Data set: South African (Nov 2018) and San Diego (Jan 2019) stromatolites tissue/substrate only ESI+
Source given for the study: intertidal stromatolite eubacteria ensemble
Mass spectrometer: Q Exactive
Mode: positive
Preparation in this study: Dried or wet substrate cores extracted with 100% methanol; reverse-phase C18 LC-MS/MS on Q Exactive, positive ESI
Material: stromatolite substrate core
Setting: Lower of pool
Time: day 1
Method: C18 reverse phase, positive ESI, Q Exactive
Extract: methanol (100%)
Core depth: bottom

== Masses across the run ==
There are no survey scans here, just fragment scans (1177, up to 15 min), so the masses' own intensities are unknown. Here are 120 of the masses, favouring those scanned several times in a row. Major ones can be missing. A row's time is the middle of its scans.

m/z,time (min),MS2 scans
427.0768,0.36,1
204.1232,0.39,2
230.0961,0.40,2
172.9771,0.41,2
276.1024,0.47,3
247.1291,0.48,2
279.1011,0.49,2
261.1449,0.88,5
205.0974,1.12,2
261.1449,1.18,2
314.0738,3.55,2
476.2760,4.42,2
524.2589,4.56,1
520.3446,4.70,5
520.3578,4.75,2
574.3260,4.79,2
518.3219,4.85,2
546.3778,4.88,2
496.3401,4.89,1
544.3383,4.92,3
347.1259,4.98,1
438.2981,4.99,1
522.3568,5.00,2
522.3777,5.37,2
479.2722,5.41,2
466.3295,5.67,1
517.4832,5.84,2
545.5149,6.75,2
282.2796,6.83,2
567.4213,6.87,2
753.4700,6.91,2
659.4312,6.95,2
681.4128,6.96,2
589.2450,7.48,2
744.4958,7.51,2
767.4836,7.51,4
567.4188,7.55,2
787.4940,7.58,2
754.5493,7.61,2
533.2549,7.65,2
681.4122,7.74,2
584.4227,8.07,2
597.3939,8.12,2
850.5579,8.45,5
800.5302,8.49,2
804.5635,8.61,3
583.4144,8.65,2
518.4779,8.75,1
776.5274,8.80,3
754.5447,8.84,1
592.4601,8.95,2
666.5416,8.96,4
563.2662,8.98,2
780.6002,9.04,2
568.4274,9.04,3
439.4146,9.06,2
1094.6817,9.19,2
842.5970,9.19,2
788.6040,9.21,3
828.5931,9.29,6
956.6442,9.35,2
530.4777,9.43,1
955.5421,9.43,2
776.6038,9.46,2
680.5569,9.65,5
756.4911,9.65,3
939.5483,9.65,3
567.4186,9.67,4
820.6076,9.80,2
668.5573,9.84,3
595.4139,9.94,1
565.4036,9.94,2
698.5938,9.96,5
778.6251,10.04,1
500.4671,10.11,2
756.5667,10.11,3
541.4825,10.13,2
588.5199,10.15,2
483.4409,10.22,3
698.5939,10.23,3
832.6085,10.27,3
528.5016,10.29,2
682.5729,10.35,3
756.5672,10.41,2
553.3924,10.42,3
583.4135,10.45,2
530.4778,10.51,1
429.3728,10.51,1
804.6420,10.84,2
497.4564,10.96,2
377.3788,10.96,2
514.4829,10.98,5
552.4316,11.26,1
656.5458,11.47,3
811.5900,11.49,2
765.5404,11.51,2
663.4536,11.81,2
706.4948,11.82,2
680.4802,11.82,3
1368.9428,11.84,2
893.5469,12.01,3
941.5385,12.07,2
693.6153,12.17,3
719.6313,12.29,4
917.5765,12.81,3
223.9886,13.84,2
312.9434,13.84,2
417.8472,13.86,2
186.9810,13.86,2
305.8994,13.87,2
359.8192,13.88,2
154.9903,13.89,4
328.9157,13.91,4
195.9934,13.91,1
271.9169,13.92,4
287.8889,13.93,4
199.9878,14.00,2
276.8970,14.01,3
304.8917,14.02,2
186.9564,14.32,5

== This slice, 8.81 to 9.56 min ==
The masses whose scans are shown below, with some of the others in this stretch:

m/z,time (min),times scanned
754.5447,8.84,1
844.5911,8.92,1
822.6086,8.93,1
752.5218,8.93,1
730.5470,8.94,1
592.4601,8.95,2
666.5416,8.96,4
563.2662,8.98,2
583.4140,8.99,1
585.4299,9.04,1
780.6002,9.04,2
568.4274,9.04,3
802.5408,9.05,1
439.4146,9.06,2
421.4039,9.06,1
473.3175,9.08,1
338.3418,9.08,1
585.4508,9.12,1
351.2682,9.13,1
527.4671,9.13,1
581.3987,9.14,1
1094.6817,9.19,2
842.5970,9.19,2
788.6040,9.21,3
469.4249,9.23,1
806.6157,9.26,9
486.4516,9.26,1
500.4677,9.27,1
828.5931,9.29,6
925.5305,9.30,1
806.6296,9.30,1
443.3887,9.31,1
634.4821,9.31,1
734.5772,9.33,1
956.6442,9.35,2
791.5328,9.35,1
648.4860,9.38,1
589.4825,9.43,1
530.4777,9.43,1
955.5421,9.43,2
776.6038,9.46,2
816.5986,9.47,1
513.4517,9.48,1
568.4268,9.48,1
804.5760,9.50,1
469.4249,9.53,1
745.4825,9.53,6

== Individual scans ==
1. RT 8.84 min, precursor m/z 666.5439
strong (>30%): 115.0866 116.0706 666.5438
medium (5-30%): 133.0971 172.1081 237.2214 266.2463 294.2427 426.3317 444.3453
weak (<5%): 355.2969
Best ion formula, uncertain: C38H72N3O6+.
Peaks:
- 666.5438 C38H72N3O6+ precursor
- 426.3317 C23H44N3O4+
- 355.2969 C20H39N2O3+
- 294.2427 C18H32NO2+
- 237.2214 C16H29O+
- 172.1081 C7H14N3O2+
- 133.0971 C5H13N2O2+
- 116.0706 C5H10NO2+
- 115.0866 C5H11N2O+

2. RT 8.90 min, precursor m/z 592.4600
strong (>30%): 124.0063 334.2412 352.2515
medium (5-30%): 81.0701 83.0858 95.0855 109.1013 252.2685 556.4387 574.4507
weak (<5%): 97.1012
Likely formula C32H65NO6S ([M+H]+, ion C32H66NO6S+).
Peaks:
- 574.4507 C32H64NO5S+
- 556.4387 C32H62NO4S+
- 352.2515 C17H38NO4S+
- 334.2412 C17H36NO3S+
- 252.2685 C17H34N+
- 124.0063 C2H6NO3S+
- 109.1013 C8H13+
- 97.1012 C7H13+
- 95.0855 C7H11+
- 83.0858 C6H11+
- 81.0701 C6H9+
Possible structures for C32H65NO6S [M+H]+ (probability):
- CC(C)CCCCCCCCCCCC(O)C(CS(=O)(=O)O)NC(=O)C(O)CCCCCCCCCCC(C)C: 0.19
- CCCCCCCCCCCCCCC(O)C(CS(=O)(=O)O)NC(=O)C(O)CCCCCCCCCCCCC: 0.03
- none of these: 0.78

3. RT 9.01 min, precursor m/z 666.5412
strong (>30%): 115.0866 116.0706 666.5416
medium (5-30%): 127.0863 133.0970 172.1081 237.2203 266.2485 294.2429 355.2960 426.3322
Best ion formula, uncertain: C38H72N3O6+.
Peaks:
- 666.5416 C38H72N3O6+ precursor
- 426.3322 C23H44N3O4+
- 355.2960 C20H39N2O3+
- 294.2429 C18H32NO2+
- 266.2485 C17H32NO+
- 172.1081 C7H14N3O2+
- 133.0970 C5H13N2O2+
- 127.0863 C6H11N2O+
- 116.0706 C5H10NO2+
- 115.0866 C5H11N2O+

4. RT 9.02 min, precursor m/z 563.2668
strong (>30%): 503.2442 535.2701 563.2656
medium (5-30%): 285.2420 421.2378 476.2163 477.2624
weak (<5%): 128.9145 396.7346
Best ion formula, uncertain: C34H35N4O4+. Likely class: Tetrapyrroles and derivatives.
Peaks:
- 563.2656 C34H35N4O4+ precursor
- 535.2701 C33H35N4O3+
- 503.2442 C32H31N4O2+
Possible structures for C34H34N4O4 [M+H]+ (probability):
- C=CC1=C(C)c2cc3[nH]c(cc4nc(cc5[nH]c(cc1n2)c(C)c5CCC(=O)O)C(CCOC=O)=C4C)c(C)c3C=C: 0.20
- none of these: 0.80

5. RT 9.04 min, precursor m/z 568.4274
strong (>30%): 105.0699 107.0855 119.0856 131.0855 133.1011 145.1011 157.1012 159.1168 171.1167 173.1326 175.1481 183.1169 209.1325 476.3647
Small ions: 173.1326 C13H17+, 171.1167 C13H15+, 159.1168 C12H15+, 157.1012 C12H13+, 145.1011 C11H13+, 133.1011 C10H13+, 131.0855 C10H11+, 119.0856 C9H11+, 107.0855 C8H11+, 105.0699 C8H9+. Formula candidates: C36H59NO2P+, score 0.13.

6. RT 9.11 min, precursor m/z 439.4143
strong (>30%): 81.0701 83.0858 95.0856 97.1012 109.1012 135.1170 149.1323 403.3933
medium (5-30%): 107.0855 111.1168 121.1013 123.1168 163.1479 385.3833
Composition C28H55O3+; not identified further.
Peaks:
- 403.3933 C28H51O+
- 385.3833 C28H49+
- 163.1479 C12H19+
- 149.1323 C11H17+
- 135.1170 C10H15+
- 123.1168 C9H15+
- 121.1013 C9H13+
- 111.1168 C8H15+
- 109.1012 C8H13+
- 107.0855 C8H11+
- 97.1012 C7H13+
- 95.0856 C7H11+
- 83.0858 C6H11+
- 81.0701 C6H9+

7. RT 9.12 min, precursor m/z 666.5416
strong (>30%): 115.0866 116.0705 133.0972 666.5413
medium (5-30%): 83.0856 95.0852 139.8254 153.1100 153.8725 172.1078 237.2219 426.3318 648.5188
Best ion formula, uncertain: C38H72N3O6+.
Peaks:
- 666.5413 C38H72N3O6+ precursor
- 426.3318 C23H44N3O4+
- 237.2219 C16H29O+
- 172.1078 C7H14N3O2+
- 133.0972 C5H13N2O2+
- 116.0705 C5H10NO2+
- 115.0866 C5H11N2O+
- 95.0852 C7H11+
- 83.0856 C6H11+

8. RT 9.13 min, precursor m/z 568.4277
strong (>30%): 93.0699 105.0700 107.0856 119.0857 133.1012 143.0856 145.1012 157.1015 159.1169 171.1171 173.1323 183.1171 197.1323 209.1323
Small ions: 173.1323 C13H17+, 171.1171 C13H15+, 159.1169 C12H15+, 157.1015 C12H13+, 145.1012 C11H13+, 143.0856 C11H11+, 133.1012 C10H13+, 119.0857 C9H11+, 107.0856 C8H11+, 105.0700 C8H9+, 93.0699 C7H9+. Formula candidates: C36H59NO2P+, score 0.15.

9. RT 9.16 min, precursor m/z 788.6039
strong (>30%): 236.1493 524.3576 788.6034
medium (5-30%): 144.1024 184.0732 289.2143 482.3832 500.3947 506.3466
Best ion formula, uncertain: C44H85NO8P+. What was isolated is the M+2 isotope of that ion.

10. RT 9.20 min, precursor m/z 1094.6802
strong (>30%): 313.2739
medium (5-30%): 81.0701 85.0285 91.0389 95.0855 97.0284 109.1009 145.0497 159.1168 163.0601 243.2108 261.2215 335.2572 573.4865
Small ions: 159.1168 C12H15+, 109.1009 C8H13+, 97.0284 C5H5O2+, 95.0855 C7H11+, 91.0389 C3H7O3+, 85.0285 C4H5O2+, 81.0701 C6H9+.

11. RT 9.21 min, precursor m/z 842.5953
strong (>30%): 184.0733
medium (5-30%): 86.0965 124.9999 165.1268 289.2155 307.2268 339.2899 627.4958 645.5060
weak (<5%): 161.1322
Tentatively the lipid PC 38:4;O2 (C46H84NO10P, [M+H]+). A better scan would help confirm this.
Peaks:
- 645.5060 C40H69O6+
- 339.2899 C21H39O3+
- 307.2268 C19H31O3+
- 289.2155 C19H29O2+
- 184.0733 C5H15NO4P+
- 165.1268 C11H17O+
- 161.1322 C12H17+
- 124.9999 C2H6O4P+
- 86.0965 C5H12N+

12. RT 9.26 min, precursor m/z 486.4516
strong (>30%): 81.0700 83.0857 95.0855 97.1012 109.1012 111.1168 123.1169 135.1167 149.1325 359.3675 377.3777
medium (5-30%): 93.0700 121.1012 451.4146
Likely formula C29H56O4 ([M+NH4]+, ion C29H60NO4+).
Peaks:
- 451.4146 C29H55O3+
- 377.3777 C26H49O+
- 359.3675 C26H47+
- 149.1325 C11H17+
- 135.1167 C10H15+
- 123.1169 C9H15+
- 121.1012 C9H13+
- 111.1168 C8H15+
- 109.1012 C8H13+
- 97.1012 C7H13+
- 95.0855 C7H11+
- 93.0700 C7H9+
- 83.0857 C6H11+
- 81.0700 C6H9+

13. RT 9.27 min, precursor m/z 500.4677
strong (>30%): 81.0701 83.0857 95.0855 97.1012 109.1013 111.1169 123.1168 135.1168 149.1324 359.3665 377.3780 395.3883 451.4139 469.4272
Likely formula C30H58O4 ([M+NH4]+, ion C30H62NO4+). Likely class: Glycerolipids.
Peaks:
- 469.4272 C29H57O4+
- 451.4139 C29H55O3+
- 395.3883 C26H51O2+
- 149.1324 C11H17+
- 135.1168 C10H15+
- 123.1168 C9H15+
- 111.1169 C8H15+
- 109.1013 C8H13+
- 97.1012 C7H13+
- 95.0855 C7H11+
- 83.0857 C6H11+
- 81.0701 C6H9+

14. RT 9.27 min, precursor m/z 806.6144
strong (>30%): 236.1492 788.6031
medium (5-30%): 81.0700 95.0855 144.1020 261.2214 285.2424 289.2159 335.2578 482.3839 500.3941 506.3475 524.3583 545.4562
Neutral losses: H2O to 788.6031. Small ions: 144.1020 C7H14NO2+, 95.0855 C7H11+, 81.0700 C6H9+.

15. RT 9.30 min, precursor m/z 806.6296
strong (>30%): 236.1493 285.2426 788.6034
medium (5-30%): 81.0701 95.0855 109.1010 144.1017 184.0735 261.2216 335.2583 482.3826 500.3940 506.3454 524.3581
Small ions: 109.1010 C8H13+, 95.0855 C7H11+, 81.0701 C6H9+.

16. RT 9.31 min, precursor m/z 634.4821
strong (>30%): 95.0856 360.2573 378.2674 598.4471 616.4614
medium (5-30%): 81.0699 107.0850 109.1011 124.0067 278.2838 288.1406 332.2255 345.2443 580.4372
Small ions: 109.1011 C8H13+, 107.0850 C8H11+, 95.0856 C7H11+, 81.0699 C6H9+.

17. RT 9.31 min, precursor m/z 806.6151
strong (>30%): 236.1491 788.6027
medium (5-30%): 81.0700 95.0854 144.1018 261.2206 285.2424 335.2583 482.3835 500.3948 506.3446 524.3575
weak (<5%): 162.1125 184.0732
Neutral losses: H2O to 788.6027. Small ions: 95.0854 C7H11+, 81.0700 C6H9+.

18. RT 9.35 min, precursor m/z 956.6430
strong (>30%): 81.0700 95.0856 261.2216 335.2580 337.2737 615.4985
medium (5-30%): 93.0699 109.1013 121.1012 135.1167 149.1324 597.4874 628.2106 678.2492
Small ions: 149.1324 C11H17+, 135.1167 C10H15+, 121.1012 C9H13+, 109.1013 C8H13+, 95.0856 C7H11+, 93.0699 C7H9+, 81.0700 C6H9+.

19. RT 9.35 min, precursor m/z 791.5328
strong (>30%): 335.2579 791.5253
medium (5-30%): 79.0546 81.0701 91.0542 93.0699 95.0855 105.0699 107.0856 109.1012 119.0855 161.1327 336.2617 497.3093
Small ions: 161.1327 C12H17+, 119.0855 C9H11+, 109.1012 C8H13+, 107.0856 C8H11+, 105.0699 C8H9+, 95.0855 C7H11+, 93.0699 C7H9+, 91.0542 C7H7+, 81.0701 C6H9+, 79.0546 C6H7+.

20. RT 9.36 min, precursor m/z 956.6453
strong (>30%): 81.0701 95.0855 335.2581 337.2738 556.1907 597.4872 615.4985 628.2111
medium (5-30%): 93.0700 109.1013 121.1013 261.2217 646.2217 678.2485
Small ions: 121.1013 C9H13+, 109.1013 C8H13+, 95.0855 C7H11+, 93.0700 C7H9+, 81.0701 C6H9+.

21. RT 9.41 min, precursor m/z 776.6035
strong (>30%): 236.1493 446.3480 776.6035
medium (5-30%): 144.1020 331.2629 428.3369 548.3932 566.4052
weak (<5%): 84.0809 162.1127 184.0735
Small ions: 144.1020 C7H14NO2+, 84.0809 C5H10N+.

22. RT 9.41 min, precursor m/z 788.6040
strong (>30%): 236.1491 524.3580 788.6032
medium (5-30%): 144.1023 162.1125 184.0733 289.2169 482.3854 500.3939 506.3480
Small ions: 162.1125 C7H16NO3+, 144.1023 C7H14NO2+.

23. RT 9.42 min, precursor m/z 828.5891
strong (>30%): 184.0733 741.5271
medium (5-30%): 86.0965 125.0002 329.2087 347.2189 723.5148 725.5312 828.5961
Best ion formula, uncertain: C47H84NNaO7P+. This spectrum alone may not be enough to confirm it.
Peaks:
- 828.5961 C47H84NNaO7P+ precursor
- 347.2189 C19H32NaO4+
- 86.0965 C5H12N+

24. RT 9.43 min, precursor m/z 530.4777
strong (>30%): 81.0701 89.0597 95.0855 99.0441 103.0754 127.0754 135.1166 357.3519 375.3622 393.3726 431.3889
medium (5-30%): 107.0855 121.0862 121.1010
Likely formula C31H60O5 ([M+NH4]+, ion C31H64NO5+).
Peaks:
- 431.3889 C29H51O2+
- 135.1166 C10H15+
- 127.0754 C7H11O2+
- 121.1010 C9H13+
- 121.0862 C5H13O3+
- 107.0855 C8H11+
- 103.0754 C5H11O2+
- 99.0441 C5H7O2+
- 95.0855 C7H11+
- 81.0701 C6H9+

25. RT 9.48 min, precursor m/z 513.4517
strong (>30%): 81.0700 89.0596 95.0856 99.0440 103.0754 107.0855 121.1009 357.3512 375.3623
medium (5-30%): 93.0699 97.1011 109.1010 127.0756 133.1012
Comes out with scan 24, and the two masses fit one molecule, C31H60O5, as [M+NH4]+ there and [M+H]+ here. That would make the ion C31H61O5+.
Peaks:
- 133.1012 C10H13+
- 127.0756 C7H11O2+
- 121.1009 C9H13+
- 109.1010 C8H13+
- 107.0855 C8H11+
- 103.0754 C5H11O2+
- 99.0440 C5H7O2+
- 97.1011 C7H13+
- 95.0856 C7H11+
- 93.0699 C7H9+
- 81.0700 C6H9+

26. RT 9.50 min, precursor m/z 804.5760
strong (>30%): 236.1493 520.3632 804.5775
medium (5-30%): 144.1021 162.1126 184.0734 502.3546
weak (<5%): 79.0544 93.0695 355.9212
[M+H]+ of DGTS 40:10, C50H77NO7 (rule-based lipid annotation).
Peaks:
- 804.5775 C50H78NO7+ precursor
- 520.3632 C30H50NO6+
- 502.3546 C30H48NO5+
- 236.1493 C10H22NO5+
- 162.1126 C7H16NO3+
- 144.1021 C7H14NO2+
- 93.0695 C7H9+
- 79.0544 C6H7+

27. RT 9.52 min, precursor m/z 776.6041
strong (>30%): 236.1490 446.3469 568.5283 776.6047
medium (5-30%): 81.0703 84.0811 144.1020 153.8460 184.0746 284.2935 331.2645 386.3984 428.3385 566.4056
Small ions: 144.1020 C7H14NO2+, 84.0811 C5H10N+, 81.0703 C6H9+.

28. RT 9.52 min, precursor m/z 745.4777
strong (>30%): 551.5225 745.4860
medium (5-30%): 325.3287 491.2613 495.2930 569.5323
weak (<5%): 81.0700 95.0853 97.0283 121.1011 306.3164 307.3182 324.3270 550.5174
Small ions: 121.1011 C9H13+, 95.0853 C7H11+, 81.0700 C6H9+.

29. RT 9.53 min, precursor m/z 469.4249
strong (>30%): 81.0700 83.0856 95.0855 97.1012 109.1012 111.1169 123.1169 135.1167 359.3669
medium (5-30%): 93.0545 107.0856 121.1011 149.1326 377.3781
[M+H]+ of MG 26:1, C29H56O4.
Peaks:
- 377.3781 C26H49O+
- 359.3669 C26H47+
- 149.1326 C11H17+
- 135.1167 C10H15+
- 123.1169 C9H15+
- 121.1011 C9H13+
- 111.1169 C8H15+
- 109.1012 C8H13+
- 107.0856 C8H11+
- 97.1012 C7H13+
- 95.0855 C7H11+
- 93.0545 C3H9O3+
- 83.0856 C6H11+
- 81.0700 C6H9+

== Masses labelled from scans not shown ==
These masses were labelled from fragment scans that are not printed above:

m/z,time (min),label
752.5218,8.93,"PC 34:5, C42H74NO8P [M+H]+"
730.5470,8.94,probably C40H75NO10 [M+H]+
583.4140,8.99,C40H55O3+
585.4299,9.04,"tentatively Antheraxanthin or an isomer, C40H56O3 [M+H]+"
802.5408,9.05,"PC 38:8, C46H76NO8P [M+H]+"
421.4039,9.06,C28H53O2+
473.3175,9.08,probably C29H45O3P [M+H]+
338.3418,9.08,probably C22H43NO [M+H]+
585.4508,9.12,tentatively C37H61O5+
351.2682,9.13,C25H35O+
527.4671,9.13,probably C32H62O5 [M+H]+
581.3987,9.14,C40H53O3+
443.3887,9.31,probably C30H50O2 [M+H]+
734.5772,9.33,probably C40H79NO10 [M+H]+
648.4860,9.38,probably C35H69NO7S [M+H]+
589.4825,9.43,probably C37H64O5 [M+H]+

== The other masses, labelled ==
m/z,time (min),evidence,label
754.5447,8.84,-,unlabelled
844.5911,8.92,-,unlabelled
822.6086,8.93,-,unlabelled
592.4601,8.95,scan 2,probably C32H65NO6S [M+H]+
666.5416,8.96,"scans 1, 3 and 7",tentatively C38H72N3O6+
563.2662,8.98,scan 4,tentatively C34H35N4O4+
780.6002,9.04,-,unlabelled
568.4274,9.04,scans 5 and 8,unlabelled
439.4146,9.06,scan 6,C28H55O3+
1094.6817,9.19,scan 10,unlabelled
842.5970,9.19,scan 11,"tentatively PC 38:4;O2, C46H84NO10P [M+H]+"
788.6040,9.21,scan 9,perhaps an isotope peak of C44H85NO8P+
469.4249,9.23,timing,probably [M+H]+ of the molecule that gives 486.4516 (C29H56O4)
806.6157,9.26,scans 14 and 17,unlabelled
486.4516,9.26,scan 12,probably C29H56O4 [M+NH4]+
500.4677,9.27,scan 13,probably C30H58O4 [M+NH4]+
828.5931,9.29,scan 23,tentatively C47H84NNaO7P+
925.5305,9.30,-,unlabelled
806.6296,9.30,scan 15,unlabelled
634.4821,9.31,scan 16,unlabelled
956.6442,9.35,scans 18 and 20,unlabelled
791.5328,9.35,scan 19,unlabelled
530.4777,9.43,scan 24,probably C31H60O5 [M+NH4]+
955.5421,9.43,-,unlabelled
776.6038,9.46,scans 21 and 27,unlabelled
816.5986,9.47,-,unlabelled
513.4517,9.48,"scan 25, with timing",probably [M+H]+ of the molecule that gives 530.4777 (C31H60O5)
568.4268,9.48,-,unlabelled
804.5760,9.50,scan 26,"DGTS 40:10, C50H77NO7 [M+H]+"
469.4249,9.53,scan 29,"MG 26:1, C29H56O4 [M+H]+"
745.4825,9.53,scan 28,unlabelled

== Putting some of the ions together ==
- At 9.26 min, 2 masses probably come from one molecule, C29H56O4: 486.4516 [M+NH4]+ and 469.4249 [M+H]+.
- At 9.43 min, 2 masses probably come from one molecule, C31H60O5: 530.4777 [M+NH4]+ and 513.4517 [M+H]+.